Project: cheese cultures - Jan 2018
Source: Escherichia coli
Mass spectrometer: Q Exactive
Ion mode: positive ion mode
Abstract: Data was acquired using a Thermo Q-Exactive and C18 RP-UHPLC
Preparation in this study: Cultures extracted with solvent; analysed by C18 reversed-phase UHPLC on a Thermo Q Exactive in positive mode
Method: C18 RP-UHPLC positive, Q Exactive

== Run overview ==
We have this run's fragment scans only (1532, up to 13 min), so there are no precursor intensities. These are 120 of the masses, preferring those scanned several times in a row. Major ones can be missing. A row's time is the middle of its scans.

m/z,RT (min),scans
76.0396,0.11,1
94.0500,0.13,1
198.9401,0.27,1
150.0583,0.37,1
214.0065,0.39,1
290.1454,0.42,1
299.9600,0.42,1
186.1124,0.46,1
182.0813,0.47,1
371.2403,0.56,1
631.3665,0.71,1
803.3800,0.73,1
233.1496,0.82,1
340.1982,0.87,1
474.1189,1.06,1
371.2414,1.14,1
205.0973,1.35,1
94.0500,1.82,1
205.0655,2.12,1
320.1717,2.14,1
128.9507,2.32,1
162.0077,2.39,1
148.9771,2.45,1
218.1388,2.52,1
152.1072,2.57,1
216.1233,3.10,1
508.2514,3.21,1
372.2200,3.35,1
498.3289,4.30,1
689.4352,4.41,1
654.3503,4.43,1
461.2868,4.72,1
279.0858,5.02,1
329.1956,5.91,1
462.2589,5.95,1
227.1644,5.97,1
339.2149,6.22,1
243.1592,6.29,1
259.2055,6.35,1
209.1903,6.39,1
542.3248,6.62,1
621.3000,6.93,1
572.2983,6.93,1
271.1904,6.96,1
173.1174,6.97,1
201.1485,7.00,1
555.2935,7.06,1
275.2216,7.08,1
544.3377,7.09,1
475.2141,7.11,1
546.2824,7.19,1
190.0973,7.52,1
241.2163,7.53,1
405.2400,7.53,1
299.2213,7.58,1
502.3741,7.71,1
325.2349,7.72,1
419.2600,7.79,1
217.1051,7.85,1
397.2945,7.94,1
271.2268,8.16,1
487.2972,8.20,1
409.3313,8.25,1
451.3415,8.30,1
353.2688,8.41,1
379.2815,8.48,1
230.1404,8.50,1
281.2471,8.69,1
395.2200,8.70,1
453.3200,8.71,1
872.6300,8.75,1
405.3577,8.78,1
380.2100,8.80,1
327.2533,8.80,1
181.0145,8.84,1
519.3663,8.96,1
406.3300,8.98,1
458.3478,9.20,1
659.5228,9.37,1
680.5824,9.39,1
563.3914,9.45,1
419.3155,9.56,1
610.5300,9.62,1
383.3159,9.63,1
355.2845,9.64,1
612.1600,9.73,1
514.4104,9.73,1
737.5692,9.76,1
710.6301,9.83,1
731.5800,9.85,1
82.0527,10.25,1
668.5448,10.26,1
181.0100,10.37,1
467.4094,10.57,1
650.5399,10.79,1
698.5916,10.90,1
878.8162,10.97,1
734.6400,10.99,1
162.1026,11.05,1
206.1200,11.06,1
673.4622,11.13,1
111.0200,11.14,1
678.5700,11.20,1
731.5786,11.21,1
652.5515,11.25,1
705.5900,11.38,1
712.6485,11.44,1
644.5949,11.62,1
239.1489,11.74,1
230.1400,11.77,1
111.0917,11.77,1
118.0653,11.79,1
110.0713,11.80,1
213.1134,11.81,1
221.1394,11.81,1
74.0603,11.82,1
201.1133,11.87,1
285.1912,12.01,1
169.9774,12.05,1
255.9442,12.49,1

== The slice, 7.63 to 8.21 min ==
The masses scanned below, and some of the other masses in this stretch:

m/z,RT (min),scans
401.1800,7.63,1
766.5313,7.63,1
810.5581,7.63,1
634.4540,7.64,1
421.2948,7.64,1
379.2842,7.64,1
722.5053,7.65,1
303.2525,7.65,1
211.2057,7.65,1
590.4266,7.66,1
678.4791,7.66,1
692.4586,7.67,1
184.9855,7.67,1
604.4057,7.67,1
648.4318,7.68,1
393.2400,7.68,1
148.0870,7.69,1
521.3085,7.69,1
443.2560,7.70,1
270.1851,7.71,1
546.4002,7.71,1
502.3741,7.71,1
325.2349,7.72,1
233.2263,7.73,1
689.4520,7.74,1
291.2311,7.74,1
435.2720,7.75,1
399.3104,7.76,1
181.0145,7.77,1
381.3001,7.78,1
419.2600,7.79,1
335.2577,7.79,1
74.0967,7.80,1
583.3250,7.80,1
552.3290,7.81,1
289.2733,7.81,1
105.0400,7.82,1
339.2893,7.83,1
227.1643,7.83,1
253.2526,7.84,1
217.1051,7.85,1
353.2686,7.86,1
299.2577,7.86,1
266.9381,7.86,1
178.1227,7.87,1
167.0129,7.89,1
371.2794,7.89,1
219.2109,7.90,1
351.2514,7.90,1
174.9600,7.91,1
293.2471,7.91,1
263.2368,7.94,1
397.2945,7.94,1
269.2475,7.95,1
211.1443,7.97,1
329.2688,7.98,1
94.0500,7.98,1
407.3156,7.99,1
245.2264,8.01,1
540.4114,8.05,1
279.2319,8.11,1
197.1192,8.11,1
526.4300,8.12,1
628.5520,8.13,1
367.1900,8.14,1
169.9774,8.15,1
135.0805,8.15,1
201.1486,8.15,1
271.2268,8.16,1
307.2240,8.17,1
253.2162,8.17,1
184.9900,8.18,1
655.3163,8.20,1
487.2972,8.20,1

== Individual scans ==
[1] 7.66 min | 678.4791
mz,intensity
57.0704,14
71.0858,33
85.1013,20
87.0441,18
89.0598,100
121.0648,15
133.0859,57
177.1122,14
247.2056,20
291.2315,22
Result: Tentatively CCCCCCCCCc1ccc(OCCOCCOCCOCCOCCOCCOCCOCCOCCOCCO)cc1 or a related isomer (C35H64O11, [M+NH4]+). Estimated probability 0.52.
Peak formulas, by exact mass:
  291.2315 = C19H31O2+
  247.2056 = C17H27O+
  177.1122 = C8H17O4+
  133.0859 = C6H13O3+
  121.0648 = C8H9O+
  89.0598 = C4H9O2+
  87.0441 = C4H7O2+
  85.1013 = C6H13+
  71.0858 = C5H11+
  57.0704 = C4H9+
Ranked candidates for C35H64O11 [M+NH4]+:
  CCCCCCCCCc1ccc(OCCOCCOCCOCCOCCOCCOCCOCCOCCOCCO)cc1 (18%)
  CCCCCCC(C)(C)c1ccc(OCCOCCOCCOCCOCCOCCOCCOCCOCCOCCO)cc1 (14%)
  CC(C)CC(C)CC(C)c1ccc(OCCOCCOCCOCCOCCOCCOCCOCCOCCOCCO)cc1 (6%)
  something else (62%)

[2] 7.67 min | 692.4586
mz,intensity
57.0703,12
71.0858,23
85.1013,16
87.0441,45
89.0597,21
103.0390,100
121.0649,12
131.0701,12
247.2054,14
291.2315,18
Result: Tentatively CCCCCCCCCc1ccc(OCCOCCOCCOCCOCCOCCOCCOCCOCCOCC(=O)O)cc1 or a related isomer (C35H62O12, [M+NH4]+). Estimated probability 0.53.
Peak formulas, by exact mass:
  291.2315 = C19H31O2+
  247.2054 = C17H27O+
  131.0701 = C6H11O3+
  121.0649 = C8H9O+
  103.0390 = C4H7O3+
  89.0597 = C4H9O2+
  87.0441 = C4H7O2+
  85.1013 = C6H13+
  71.0858 = C5H11+
  57.0703 = C4H9+
Ranked candidates for C35H62O12 [M+NH4]+:
  CCCCCCCCCc1ccc(OCCOCCOCCOCCOCCOCCOCCOCCOCCOCC(=O)O)cc1 (42%)
  CCC(C)CCC(CC)c1ccc(OCCOCCOCCOCCOCCOCCOCCOCCOCCOCC(=O)O)cc1 (6%)
  something else (52%)

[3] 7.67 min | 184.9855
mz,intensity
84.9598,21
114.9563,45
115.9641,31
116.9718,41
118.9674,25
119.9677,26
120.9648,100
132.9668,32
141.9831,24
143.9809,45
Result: Reads as inorganic or metal-containing ion. Estimated probability 0.80.

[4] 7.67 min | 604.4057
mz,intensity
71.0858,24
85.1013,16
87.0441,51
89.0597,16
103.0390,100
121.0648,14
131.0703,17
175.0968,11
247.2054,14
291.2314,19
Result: Tentatively CCCCCCCCCc1ccc(OCCOCCOCCOCCOCCOCCOCCOCC(=O)O)cc1 or a related isomer (C31H54O10, [M+NH4]+). Estimated probability 0.52. Likely class: Phenol ethers.
Peak formulas, by exact mass:
  291.2314 = C19H31O2+
  247.2054 = C17H27O+
  175.0968 = C8H15O4+
  131.0703 = C6H11O3+
  121.0648 = C8H9O+
  103.0390 = C4H7O3+
  89.0597 = C4H9O2+
  87.0441 = C4H7O2+
  85.1013 = C6H13+
  71.0858 = C5H11+
Ranked candidates for C31H54O10 [M+NH4]+:
  CCCCCCCCCc1ccc(OCCOCCOCCOCCOCCOCCOCCOCC(=O)O)cc1 (39%)
  CCC(C)CCC(CC)c1ccc(OCCOCCOCCOCCOCCOCCOCCOCC(=O)O)cc1 (5%)
  CCCCCCC(C)(C)c1ccc(OCCOCCOCCOCCOCCOCCOCCOCC(=O)O)cc1 (in silico) (3%)
  something else (53%)

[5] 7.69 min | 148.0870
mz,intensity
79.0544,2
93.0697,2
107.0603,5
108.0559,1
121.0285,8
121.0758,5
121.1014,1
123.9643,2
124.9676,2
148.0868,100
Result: The ion is C8H10N3+. Estimated probability 0.91.
Peak formulas, by exact mass:
  148.0868 = precursor
  121.0758 = C7H9N2+ (HCN lost)
  108.0559 = C5H6N3+ (C3H4 lost)
  107.0603 = C6H7N2+ (C2H3N lost)
  93.0697 = C7H9+ (CHN3 lost)
  79.0544 = C6H7+ (C2H3N3 lost)

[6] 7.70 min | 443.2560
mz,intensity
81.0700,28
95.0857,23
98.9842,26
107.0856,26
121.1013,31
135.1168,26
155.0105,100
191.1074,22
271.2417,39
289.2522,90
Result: Candidate ion formulas, none certain: C23H40O6P+, score 0.74; C28H36NaO3+, score 0.09. The first would be C23H39O6P as [M+H]+. Assuming C23H40O6P+: fragments: 289.2522 C20H33O+, 271.2417 C20H31+, 191.1074 C12H15O2+, 155.0105 C3H8O5P+, 135.1168 C10H15+, 121.1013 C9H13+, 107.0856 C8H11+, 98.9842 H4O4P+, 95.0857 C7H11+, 81.0700 C6H9+. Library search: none.

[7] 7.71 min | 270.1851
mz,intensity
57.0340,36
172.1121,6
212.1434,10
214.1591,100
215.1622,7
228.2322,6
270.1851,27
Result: C18H24NO+; most likely C18H23NO as [M+H]+. No structure assigned. Estimated probability 0.96.
Peak formulas, by exact mass:
  270.1851 = precursor
  214.1591 = C15H20N+ (C3H4O lost)
  212.1434 = C15H18N+ (C3H6O lost)
  172.1121 = C12H14N+ (C6H10O lost)
  57.0340 = C3H5O+

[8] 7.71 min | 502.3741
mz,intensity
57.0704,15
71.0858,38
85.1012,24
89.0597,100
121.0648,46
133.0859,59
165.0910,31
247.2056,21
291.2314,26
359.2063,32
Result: The ion is C27H52NO7+. Estimated probability 1.00. Likely class: Benzene and substituted derivatives.
Peak formulas, by exact mass:
  359.2063 = C18H31O7+
  247.2056 = C17H27O+
  165.0910 = C10H13O2+
  121.0648 = C8H9O+
  85.1012 = C6H13+
  71.0858 = C5H11+
  57.0704 = C4H9+

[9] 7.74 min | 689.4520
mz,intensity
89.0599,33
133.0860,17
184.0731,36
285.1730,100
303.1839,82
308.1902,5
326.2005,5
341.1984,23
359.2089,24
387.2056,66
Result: Low-mass fragments fit 133.0860 C6H13O3+, 89.0599 C4H9O2+. Often a marker: 133.0860 (polyethylene glycol unit), 89.0599 (polyethylene glycol unit); isomers are possible. Formula: undetermined. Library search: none.

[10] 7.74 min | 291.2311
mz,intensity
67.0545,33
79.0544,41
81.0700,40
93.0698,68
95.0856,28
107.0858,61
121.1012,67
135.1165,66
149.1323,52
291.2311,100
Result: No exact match. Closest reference: FA 18:3;O ([M+H-H2O]+ 277.2162), shifted by +14.0157 (+CH2). (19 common, 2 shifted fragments) Ion formula C19H31O2+. Probably one more CH2 (methylated form or homolog); the site is not known. The formula is firmer than the structure.
Peak formulas, by exact mass:
  291.2311 = precursor
  149.1323 = C11H17+
  135.1165 = C10H15+
  121.1012 = C9H13+
  107.0858 = C8H11+
  95.0856 = C7H11+
  93.0698 = C7H9+
  81.0700 = C6H9+
  79.0544 = C6H7+
  67.0545 = C5H7+

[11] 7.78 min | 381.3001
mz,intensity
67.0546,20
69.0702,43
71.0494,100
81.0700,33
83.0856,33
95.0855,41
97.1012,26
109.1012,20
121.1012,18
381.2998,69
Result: The ion is C23H41O4+. Estimated probability 0.99.
Peak formulas, by exact mass:
  381.2998 = precursor
  121.1012 = C9H13+
  109.1012 = C8H13+
  97.1012 = C7H13+
  95.0855 = C7H11+
  83.0856 = C6H11+
  81.0700 = C6H9+
  71.0494 = C4H7O+
  69.0702 = C5H9+
  67.0546 = C5H7+

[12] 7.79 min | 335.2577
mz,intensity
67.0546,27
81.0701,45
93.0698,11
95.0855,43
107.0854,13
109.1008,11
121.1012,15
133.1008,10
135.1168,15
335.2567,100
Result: Tentatively the lipid MG 18:3 (C21H36O4, [M+H-H2O]+). Estimated probability 0.63.
Peak formulas, by exact mass:
  335.2567 = precursor
  135.1168 = C10H15+
  133.1008 = C10H13+
  121.1012 = C9H13+
  109.1008 = C8H13+
  107.0854 = C8H11+
  95.0855 = C7H11+
  93.0698 = C7H9+
  81.0701 = C6H9+
  67.0546 = C5H7+

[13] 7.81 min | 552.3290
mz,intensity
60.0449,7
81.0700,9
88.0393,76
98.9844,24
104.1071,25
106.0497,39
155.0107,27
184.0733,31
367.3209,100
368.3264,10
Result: Tentatively the lipid LPS 20:1 (C26H50NO9P, [M+H]+). Estimated probability 0.58.
Peak formulas, by exact mass:
  367.3209 = C23H43O3+
  184.0733 = C5H15NO4P+
  155.0107 = C3H8O5P+
  106.0497 = C3H8NO3+
  104.1071 = C5H14NO+
  98.9844 = H4O4P+
  88.0393 = C3H6NO2+
  81.0700 = C6H9+
  60.0449 = C2H6NO+

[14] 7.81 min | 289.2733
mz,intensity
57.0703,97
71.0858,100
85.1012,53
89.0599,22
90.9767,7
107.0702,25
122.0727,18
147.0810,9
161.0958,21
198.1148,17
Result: C17H37O3+; most likely C17H36O3 as [M+H]+. No structure assigned. Estimated probability 0.96. Likely class: Organooxygen compounds.
Peak formulas, by exact mass:
  107.0702 = C4H11O3+
  85.1012 = C6H13+
  71.0858 = C5H11+
  57.0703 = C4H9+
Ranked candidates for C17H36O3 [M+H]+:
  2-(2-tridecoxyethoxy)ethanol, CCCCCCCCCCCCCOCCOCCO (27%)
  something else (73%)

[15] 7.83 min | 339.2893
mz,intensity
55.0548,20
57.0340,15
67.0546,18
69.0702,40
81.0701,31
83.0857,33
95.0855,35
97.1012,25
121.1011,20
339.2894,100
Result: C21H39O3+; most likely C21H40O4 as [M+H-H2O]+. No structure assigned. Estimated probability 0.98.
Peak formulas, by exact mass:
  339.2894 = precursor
  121.1011 = C9H13+
  97.1012 = C7H13+
  95.0855 = C7H11+
  83.0857 = C6H11+
  81.0701 = C6H9+
  69.0702 = C5H9+
  67.0546 = C5H7+
  57.0340 = C3H5O+
  55.0548 = C4H7+

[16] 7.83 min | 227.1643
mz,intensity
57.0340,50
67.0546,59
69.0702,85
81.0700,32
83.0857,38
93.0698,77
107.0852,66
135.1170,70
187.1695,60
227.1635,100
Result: Low-mass fragments fit 135.1170 C10H15+, 107.0852 C8H11+, 93.0698 C7H9+, 83.0857 C6H11+, 81.0700 C6H9+, 69.0702 C5H9+, 67.0546 C5H7+, 57.0340 C3H5O+. Formula: undetermined. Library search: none.

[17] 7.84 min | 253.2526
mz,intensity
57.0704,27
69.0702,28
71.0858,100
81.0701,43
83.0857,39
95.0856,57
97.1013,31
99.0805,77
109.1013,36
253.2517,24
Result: The ion is C17H33O+. Estimated probability 1.00.
Peak formulas, by exact mass:
  253.2517 = precursor
  109.1013 = C8H13+
  99.0805 = C6H11O+
  97.1013 = C7H13+
  95.0856 = C7H11+
  83.0857 = C6H11+
  81.0701 = C6H9+
  71.0858 = C5H11+
  69.0702 = C5H9+
  57.0704 = C4H9+

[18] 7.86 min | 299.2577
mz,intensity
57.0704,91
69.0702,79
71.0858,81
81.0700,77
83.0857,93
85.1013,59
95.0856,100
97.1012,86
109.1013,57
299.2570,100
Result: The ion is C18H35O3+. Estimated probability 1.00. Likely class: Fatty Acyls.
Peak formulas, by exact mass:
  299.2570 = precursor
  109.1013 = C8H13+
  97.1012 = C7H13+
  95.0856 = C7H11+
  85.1013 = C6H13+
  83.0857 = C6H11+
  81.0700 = C6H9+
  71.0858 = C5H11+
  69.0702 = C5H9+
  57.0704 = C4H9+

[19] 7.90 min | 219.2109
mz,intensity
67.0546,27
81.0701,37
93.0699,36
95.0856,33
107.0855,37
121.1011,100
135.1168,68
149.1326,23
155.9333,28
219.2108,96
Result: The ion is C16H27+. Estimated probability 1.00.
Peak formulas, by exact mass:
  219.2108 = precursor
  149.1326 = C11H17+ (C5H10 lost)
  135.1168 = C10H15+ (C6H12 lost)
  121.1011 = C9H13+ (C7H14 lost)
  107.0855 = C8H11+
  95.0856 = C7H11+
  93.0699 = C7H9+
  81.0701 = C6H9+
  67.0546 = C5H7+

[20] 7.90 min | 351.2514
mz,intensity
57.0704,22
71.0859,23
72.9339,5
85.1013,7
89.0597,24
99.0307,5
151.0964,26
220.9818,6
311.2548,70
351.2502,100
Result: Likely the lipid MG 16:1 (C19H36O4, [M+Na]+). Another ion of the same compound would help confirm this. Estimated probability 0.82.
Peak formulas, by exact mass:
  351.2502 = precursor
  151.0964 = C6H15O4+
  85.1013 = C6H13+
  71.0859 = C5H11+
  57.0704 = C4H9+

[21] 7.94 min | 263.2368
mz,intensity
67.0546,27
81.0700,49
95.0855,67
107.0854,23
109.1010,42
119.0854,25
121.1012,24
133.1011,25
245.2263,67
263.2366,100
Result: The ion is C18H31O+. Estimated probability 1.00. Likely class: Fatty Acyls.
Peak formulas, by exact mass:
  263.2366 = precursor
  245.2263 = C18H29+ (H2O lost)
  133.1011 = C10H13+
  121.1012 = C9H13+
  119.0854 = C9H11+
  109.1010 = C8H13+
  107.0854 = C8H11+
  95.0855 = C7H11+
  81.0700 = C6H9+
  67.0546 = C5H7+

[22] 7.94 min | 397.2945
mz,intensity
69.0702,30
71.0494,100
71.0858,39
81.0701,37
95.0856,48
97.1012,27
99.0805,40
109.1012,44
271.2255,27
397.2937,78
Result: The ion is C23H41O5+. Estimated probability 0.99.
Peak formulas, by exact mass:
  397.2937 = precursor
  109.1012 = C8H13+
  99.0805 = C6H11O+
  97.1012 = C7H13+
  95.0856 = C7H11+
  81.0701 = C6H9+
  71.0858 = C5H11+
  71.0494 = C4H7O+
  69.0702 = C5H9+

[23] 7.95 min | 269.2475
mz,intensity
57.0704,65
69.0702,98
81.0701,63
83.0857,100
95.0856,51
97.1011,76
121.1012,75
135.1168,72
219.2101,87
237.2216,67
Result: The ion is C17H33O2+. Estimated probability 1.00. Likely class: Fatty Acyls.
Peak formulas, by exact mass:
  237.2216 = C16H29O+ (CH4O lost)
  219.2101 = C16H27+
  135.1168 = C10H15+
  121.1012 = C9H13+
  97.1011 = C7H13+
  95.0856 = C7H11+
  83.0857 = C6H11+
  81.0701 = C6H9+
  69.0702 = C5H9+
  57.0704 = C4H9+
Ranked candidates for C17H34O3 [M+H-H2O]+:
  methyl 7-hydroxyhexadecanoate, CCCCCCCCCC(O)CCCCCC(=O)OC (7%)
  methyl 10-hydroxyhexadecanoate, CCCCCCC(O)CCCCCCCCC(=O)OC (7%)
  methyl 8-hydroxyhexadecanoate, CCCCCCCCC(O)CCCCCCC(=O)OC (6%)
  methyl 6-hydroxyhexadecanoate, CCCCCCCCCCC(O)CCCCC(=O)OC (5%)
  methyl 9-hydroxyhexadecanoate, CCCCCCCC(O)CCCCCCCC(=O)OC (3%)
  something else (72%)

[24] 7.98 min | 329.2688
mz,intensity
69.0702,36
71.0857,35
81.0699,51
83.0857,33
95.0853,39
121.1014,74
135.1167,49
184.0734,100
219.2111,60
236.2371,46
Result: Comes out with scan 20, and together they fit one molecule, C19H36O4, as [M+Na]+ there and [M+H]+ here. Without that clue: Low-mass fragments fit 121.1014 C9H13+, 95.0853 C7H11+, 83.0857 C6H11+, 81.0699 C6H9+, 71.0857 C5H11+, 69.0702 C5H9+. Formula: undetermined. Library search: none.

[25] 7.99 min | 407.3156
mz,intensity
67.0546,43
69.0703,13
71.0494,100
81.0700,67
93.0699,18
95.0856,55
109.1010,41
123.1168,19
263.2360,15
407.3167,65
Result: The ion is C25H43O4+. Estimated probability 1.00.
Peak formulas, by exact mass:
  407.3167 = precursor
  263.2360 = C18H31O+
  123.1168 = C9H15+
  109.1010 = C8H13+
  95.0856 = C7H11+
  93.0699 = C7H9+
  81.0700 = C6H9+
  71.0494 = C4H7O+
  69.0703 = C5H9+
  67.0546 = C5H7+

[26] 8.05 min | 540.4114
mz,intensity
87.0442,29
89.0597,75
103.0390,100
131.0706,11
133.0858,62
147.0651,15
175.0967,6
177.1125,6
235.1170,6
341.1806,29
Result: C27H58NO9+; most likely C27H54O9 as [M+NH4]+. No structure assigned. Estimated probability 0.96. Likely class: Carboxylic acids and derivatives.
Peak formulas, by exact mass:
  341.1806 = C14H29O9+
  235.1170 = C10H19O6+
  177.1125 = C8H17O4+
  175.0967 = C8H15O4+
  147.0651 = C6H11O4+
  133.0858 = C6H13O3+
  131.0706 = C6H11O3+
  103.0390 = C4H7O3+
  89.0597 = C4H9O2+
  87.0442 = C4H7O2+
Ranked candidates for C27H54O9 [M+NH4]+:
  CCCCCCCCCCCCCOCCOCCOCCOCCOCCOCCOCC(=O)O (13%)
  something else (87%)

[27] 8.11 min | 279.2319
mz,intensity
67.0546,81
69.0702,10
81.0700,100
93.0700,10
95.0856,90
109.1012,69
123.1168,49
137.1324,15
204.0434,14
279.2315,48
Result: The ion is C18H31O2+. Estimated probability 1.00. Likely class: Fatty Acyls.
Peak formulas, by exact mass:
  279.2315 = precursor
  137.1324 = C10H17+
  123.1168 = C9H15+
  109.1012 = C8H13+
  95.0856 = C7H11+
  93.0700 = C7H9+
  81.0700 = C6H9+
  69.0702 = C5H9+
  67.0546 = C5H7+

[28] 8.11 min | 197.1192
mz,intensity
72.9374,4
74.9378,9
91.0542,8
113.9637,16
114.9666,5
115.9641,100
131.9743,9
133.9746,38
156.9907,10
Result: Reads as inorganic or metal-containing ion. Estimated probability 0.80.

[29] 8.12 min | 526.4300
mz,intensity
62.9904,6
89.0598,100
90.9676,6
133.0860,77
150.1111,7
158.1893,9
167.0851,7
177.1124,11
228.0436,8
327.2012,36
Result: C27H60NO8+; most likely C27H56O8 as [M+NH4]+. No structure assigned. Estimated probability 0.97. Likely class: Organooxygen compounds.
Peak formulas, by exact mass:
  327.2012 = C14H31O8+
  167.0851 = C13H11+
Ranked candidates for C27H56O8 [M+NH4]+:
  CCCCCCCCCCCCCOCCOCCOCCOCCOCCOCCOCCO (19%)
  CCCCCCCCCCCC(C)OCCOCCOCCOCCOCCOCCOCCO (in silico) (10%)
  something else (71%)

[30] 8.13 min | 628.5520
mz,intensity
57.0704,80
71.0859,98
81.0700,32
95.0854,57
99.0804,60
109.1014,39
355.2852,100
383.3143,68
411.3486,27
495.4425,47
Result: [M+NH4]+ of TG 34:0, C37H70O6 (rule-based lipid annotation). Sum composition; the individual chains are not resolved.
Peak formulas, by exact mass:
  495.4425 = C31H59O4+
  411.3486 = C25H47O4+
  383.3143 = C23H43O4+
  355.2852 = C21H39O4+
  109.1014 = C8H13+
  99.0804 = C6H11O+
  95.0854 = C7H11+
  81.0700 = C6H9+
  71.0859 = C5H11+
  57.0704 = C4H9+

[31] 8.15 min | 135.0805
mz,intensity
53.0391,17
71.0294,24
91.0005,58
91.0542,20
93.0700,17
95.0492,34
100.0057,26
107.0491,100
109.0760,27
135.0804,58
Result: The ion is C9H11O+. Estimated probability 0.99.
Peak formulas, by exact mass:
  135.0804 = precursor
  107.0491 = C7H7O+ (C2H4 lost)
  95.0492 = C6H7O+ (C3H4 lost)
  93.0700 = C7H9+ (C2H2O lost)
  91.0542 = C7H7+ (C2H4O lost)
  53.0391 = C4H5+ (C5H6O lost)
Ranked candidates:
  Chavicol, C=CCc1ccc(O)cc1 as [M+H]+ (6%)
  1-phenoxypropan-2-ol, CC(O)COc1ccccc1 as [M+H-H2O]+ (4%)
  something else (90%)

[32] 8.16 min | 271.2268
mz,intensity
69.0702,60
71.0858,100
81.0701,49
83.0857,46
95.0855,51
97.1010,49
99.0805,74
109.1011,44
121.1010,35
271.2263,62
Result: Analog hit: FA 18:1;O2 | [M+H-H2O]+ | delta -26.0157 | -C2H2. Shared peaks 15, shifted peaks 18. Ion formula C16H31O3+. The link is tentative.
Peak formulas, by exact mass:
  271.2263 = precursor
  121.1010 = C9H13+
  109.1011 = C8H13+
  99.0805 = C6H11O+
  97.1010 = C7H13+
  95.0855 = C7H11+
  83.0857 = C6H11+
  81.0701 = C6H9+
  71.0858 = C5H11+
  69.0702 = C5H9+

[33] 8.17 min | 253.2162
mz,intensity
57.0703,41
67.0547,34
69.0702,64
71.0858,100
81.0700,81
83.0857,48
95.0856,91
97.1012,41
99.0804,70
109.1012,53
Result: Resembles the [M+H-H2O]+ spectrum of FA 18:2;O (m/z 279.2319); the precursor differs by -C2H2. 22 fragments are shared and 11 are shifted. That gives C16H29O2+. The scaffold is a hypothesis.
Peak formulas, by exact mass:
  109.1012 = C8H13+
  99.0804 = C6H11O+
  97.1012 = C7H13+
  95.0856 = C7H11+
  83.0857 = C6H11+
  81.0700 = C6H9+
  71.0858 = C5H11+
  69.0702 = C5H9+
  67.0547 = C5H7+
  57.0703 = C4H9+

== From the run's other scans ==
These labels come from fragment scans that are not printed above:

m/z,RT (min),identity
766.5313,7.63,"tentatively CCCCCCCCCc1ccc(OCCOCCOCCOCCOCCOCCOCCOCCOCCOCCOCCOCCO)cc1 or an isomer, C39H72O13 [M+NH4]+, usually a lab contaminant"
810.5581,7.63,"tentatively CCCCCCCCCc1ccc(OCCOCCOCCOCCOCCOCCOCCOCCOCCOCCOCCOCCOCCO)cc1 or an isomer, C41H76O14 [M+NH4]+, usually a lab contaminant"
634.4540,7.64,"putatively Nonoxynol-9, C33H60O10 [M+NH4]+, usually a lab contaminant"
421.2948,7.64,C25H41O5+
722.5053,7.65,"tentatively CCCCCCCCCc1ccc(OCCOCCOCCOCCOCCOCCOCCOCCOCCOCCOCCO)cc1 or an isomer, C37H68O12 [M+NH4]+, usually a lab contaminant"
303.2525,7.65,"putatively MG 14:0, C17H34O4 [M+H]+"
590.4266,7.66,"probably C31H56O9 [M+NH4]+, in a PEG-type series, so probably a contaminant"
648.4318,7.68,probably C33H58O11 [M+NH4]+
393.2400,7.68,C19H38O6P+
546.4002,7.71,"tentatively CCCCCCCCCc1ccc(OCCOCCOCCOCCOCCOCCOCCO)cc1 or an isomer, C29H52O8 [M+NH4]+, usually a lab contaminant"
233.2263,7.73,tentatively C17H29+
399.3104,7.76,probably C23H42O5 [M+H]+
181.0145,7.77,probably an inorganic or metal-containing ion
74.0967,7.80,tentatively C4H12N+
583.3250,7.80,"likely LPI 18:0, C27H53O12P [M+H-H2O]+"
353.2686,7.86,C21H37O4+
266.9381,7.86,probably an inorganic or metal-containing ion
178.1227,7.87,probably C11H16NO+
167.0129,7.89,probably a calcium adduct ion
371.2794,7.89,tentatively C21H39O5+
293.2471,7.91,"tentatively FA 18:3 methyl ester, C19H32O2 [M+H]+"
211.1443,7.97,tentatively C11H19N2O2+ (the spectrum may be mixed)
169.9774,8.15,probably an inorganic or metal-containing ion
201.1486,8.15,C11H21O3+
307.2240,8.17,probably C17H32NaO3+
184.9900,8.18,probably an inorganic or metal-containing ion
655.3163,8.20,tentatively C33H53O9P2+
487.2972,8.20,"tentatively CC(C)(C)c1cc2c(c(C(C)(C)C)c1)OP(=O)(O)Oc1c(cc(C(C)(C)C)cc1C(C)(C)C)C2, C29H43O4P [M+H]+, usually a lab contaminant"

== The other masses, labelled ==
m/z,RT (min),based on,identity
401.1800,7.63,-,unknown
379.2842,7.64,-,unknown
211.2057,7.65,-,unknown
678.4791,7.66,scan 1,"tentatively CCCCCCCCCc1ccc(OCCOCCOCCOCCOCCOCCOCCOCCOCCOCCO)cc1 or an isomer, C35H64O11 [M+NH4]+, usually a lab contaminant"
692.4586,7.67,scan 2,"tentatively CCCCCCCCCc1ccc(OCCOCCOCCOCCOCCOCCOCCOCCOCCOCC(=O)O)cc1 or an isomer, C35H62O12 [M+NH4]+, usually a lab contaminant"
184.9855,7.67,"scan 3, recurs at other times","probably an inorganic or metal-containing ion (perhaps background, or a peak's tail)"
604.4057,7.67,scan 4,"tentatively CCCCCCCCCc1ccc(OCCOCCOCCOCCOCCOCCOCCOCC(=O)O)cc1 or an isomer, C31H54O10 [M+NH4]+, usually a lab contaminant"
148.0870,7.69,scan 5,C8H10N3+
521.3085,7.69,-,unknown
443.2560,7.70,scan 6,unknown
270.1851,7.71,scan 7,probably C18H23NO [M+H]+
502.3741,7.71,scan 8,"C27H52NO7+, in a PEG-type series, so probably a contaminant"
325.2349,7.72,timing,probably [M+Na]+ of the molecule that gives 303.2525 (putatively MG 14:0)
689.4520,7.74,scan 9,unknown
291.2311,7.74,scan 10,C19H31O2+
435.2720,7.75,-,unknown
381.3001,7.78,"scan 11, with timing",probably [M+H-H2O]+ of the molecule that gives 399.3104 (C23H42O5)
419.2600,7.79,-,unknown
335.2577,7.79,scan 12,"tentatively MG 18:3, C21H36O4 [M+H-H2O]+"
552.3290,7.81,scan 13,"tentatively LPS 20:1, C26H50NO9P [M+H]+"
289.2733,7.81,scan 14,probably C17H36O3 [M+H]+
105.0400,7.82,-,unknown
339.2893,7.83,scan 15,probably C21H40O4 [M+H-H2O]+
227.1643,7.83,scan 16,unknown
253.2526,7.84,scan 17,C17H33O+
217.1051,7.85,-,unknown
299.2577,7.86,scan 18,C18H35O3+
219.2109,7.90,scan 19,C16H27+
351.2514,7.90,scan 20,"likely MG 16:1, C19H36O4 [M+Na]+"
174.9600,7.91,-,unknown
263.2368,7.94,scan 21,C18H31O+
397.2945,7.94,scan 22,C23H41O5+
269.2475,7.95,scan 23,C17H33O2+
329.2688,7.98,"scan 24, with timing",probably [M+H]+ of the molecule that gives 351.2514 (likely MG 16:1)
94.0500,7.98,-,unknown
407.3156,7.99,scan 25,C25H43O4+
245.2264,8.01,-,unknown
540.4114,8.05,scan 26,probably C27H54O9 [M+NH4]+
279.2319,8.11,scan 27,C18H31O2+
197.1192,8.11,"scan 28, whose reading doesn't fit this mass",unknown
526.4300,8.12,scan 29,probably C27H56O8 [M+NH4]+
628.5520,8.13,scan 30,"TG 34:0, C37H70O6 [M+NH4]+"
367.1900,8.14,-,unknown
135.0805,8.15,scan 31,C9H11O+
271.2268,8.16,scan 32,C16H31O3+
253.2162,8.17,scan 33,C16H29O2+

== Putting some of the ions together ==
- At 7.65 min, 2 masses probably come from one molecule, putatively MG 14:0 (C17H34O4): 303.2525 [M+H]+ and 325.2349 [M+Na]+.
- At 7.76 min, 2 masses probably come from one molecule, C23H42O5: 399.3104 [M+H]+ and 381.3001 [M+H-H2O]+.
- At 7.90 min, 2 masses probably come from one molecule, likely MG 16:1 (C19H36O4): 351.2514 [M+Na]+ and 329.2688 [M+H]+.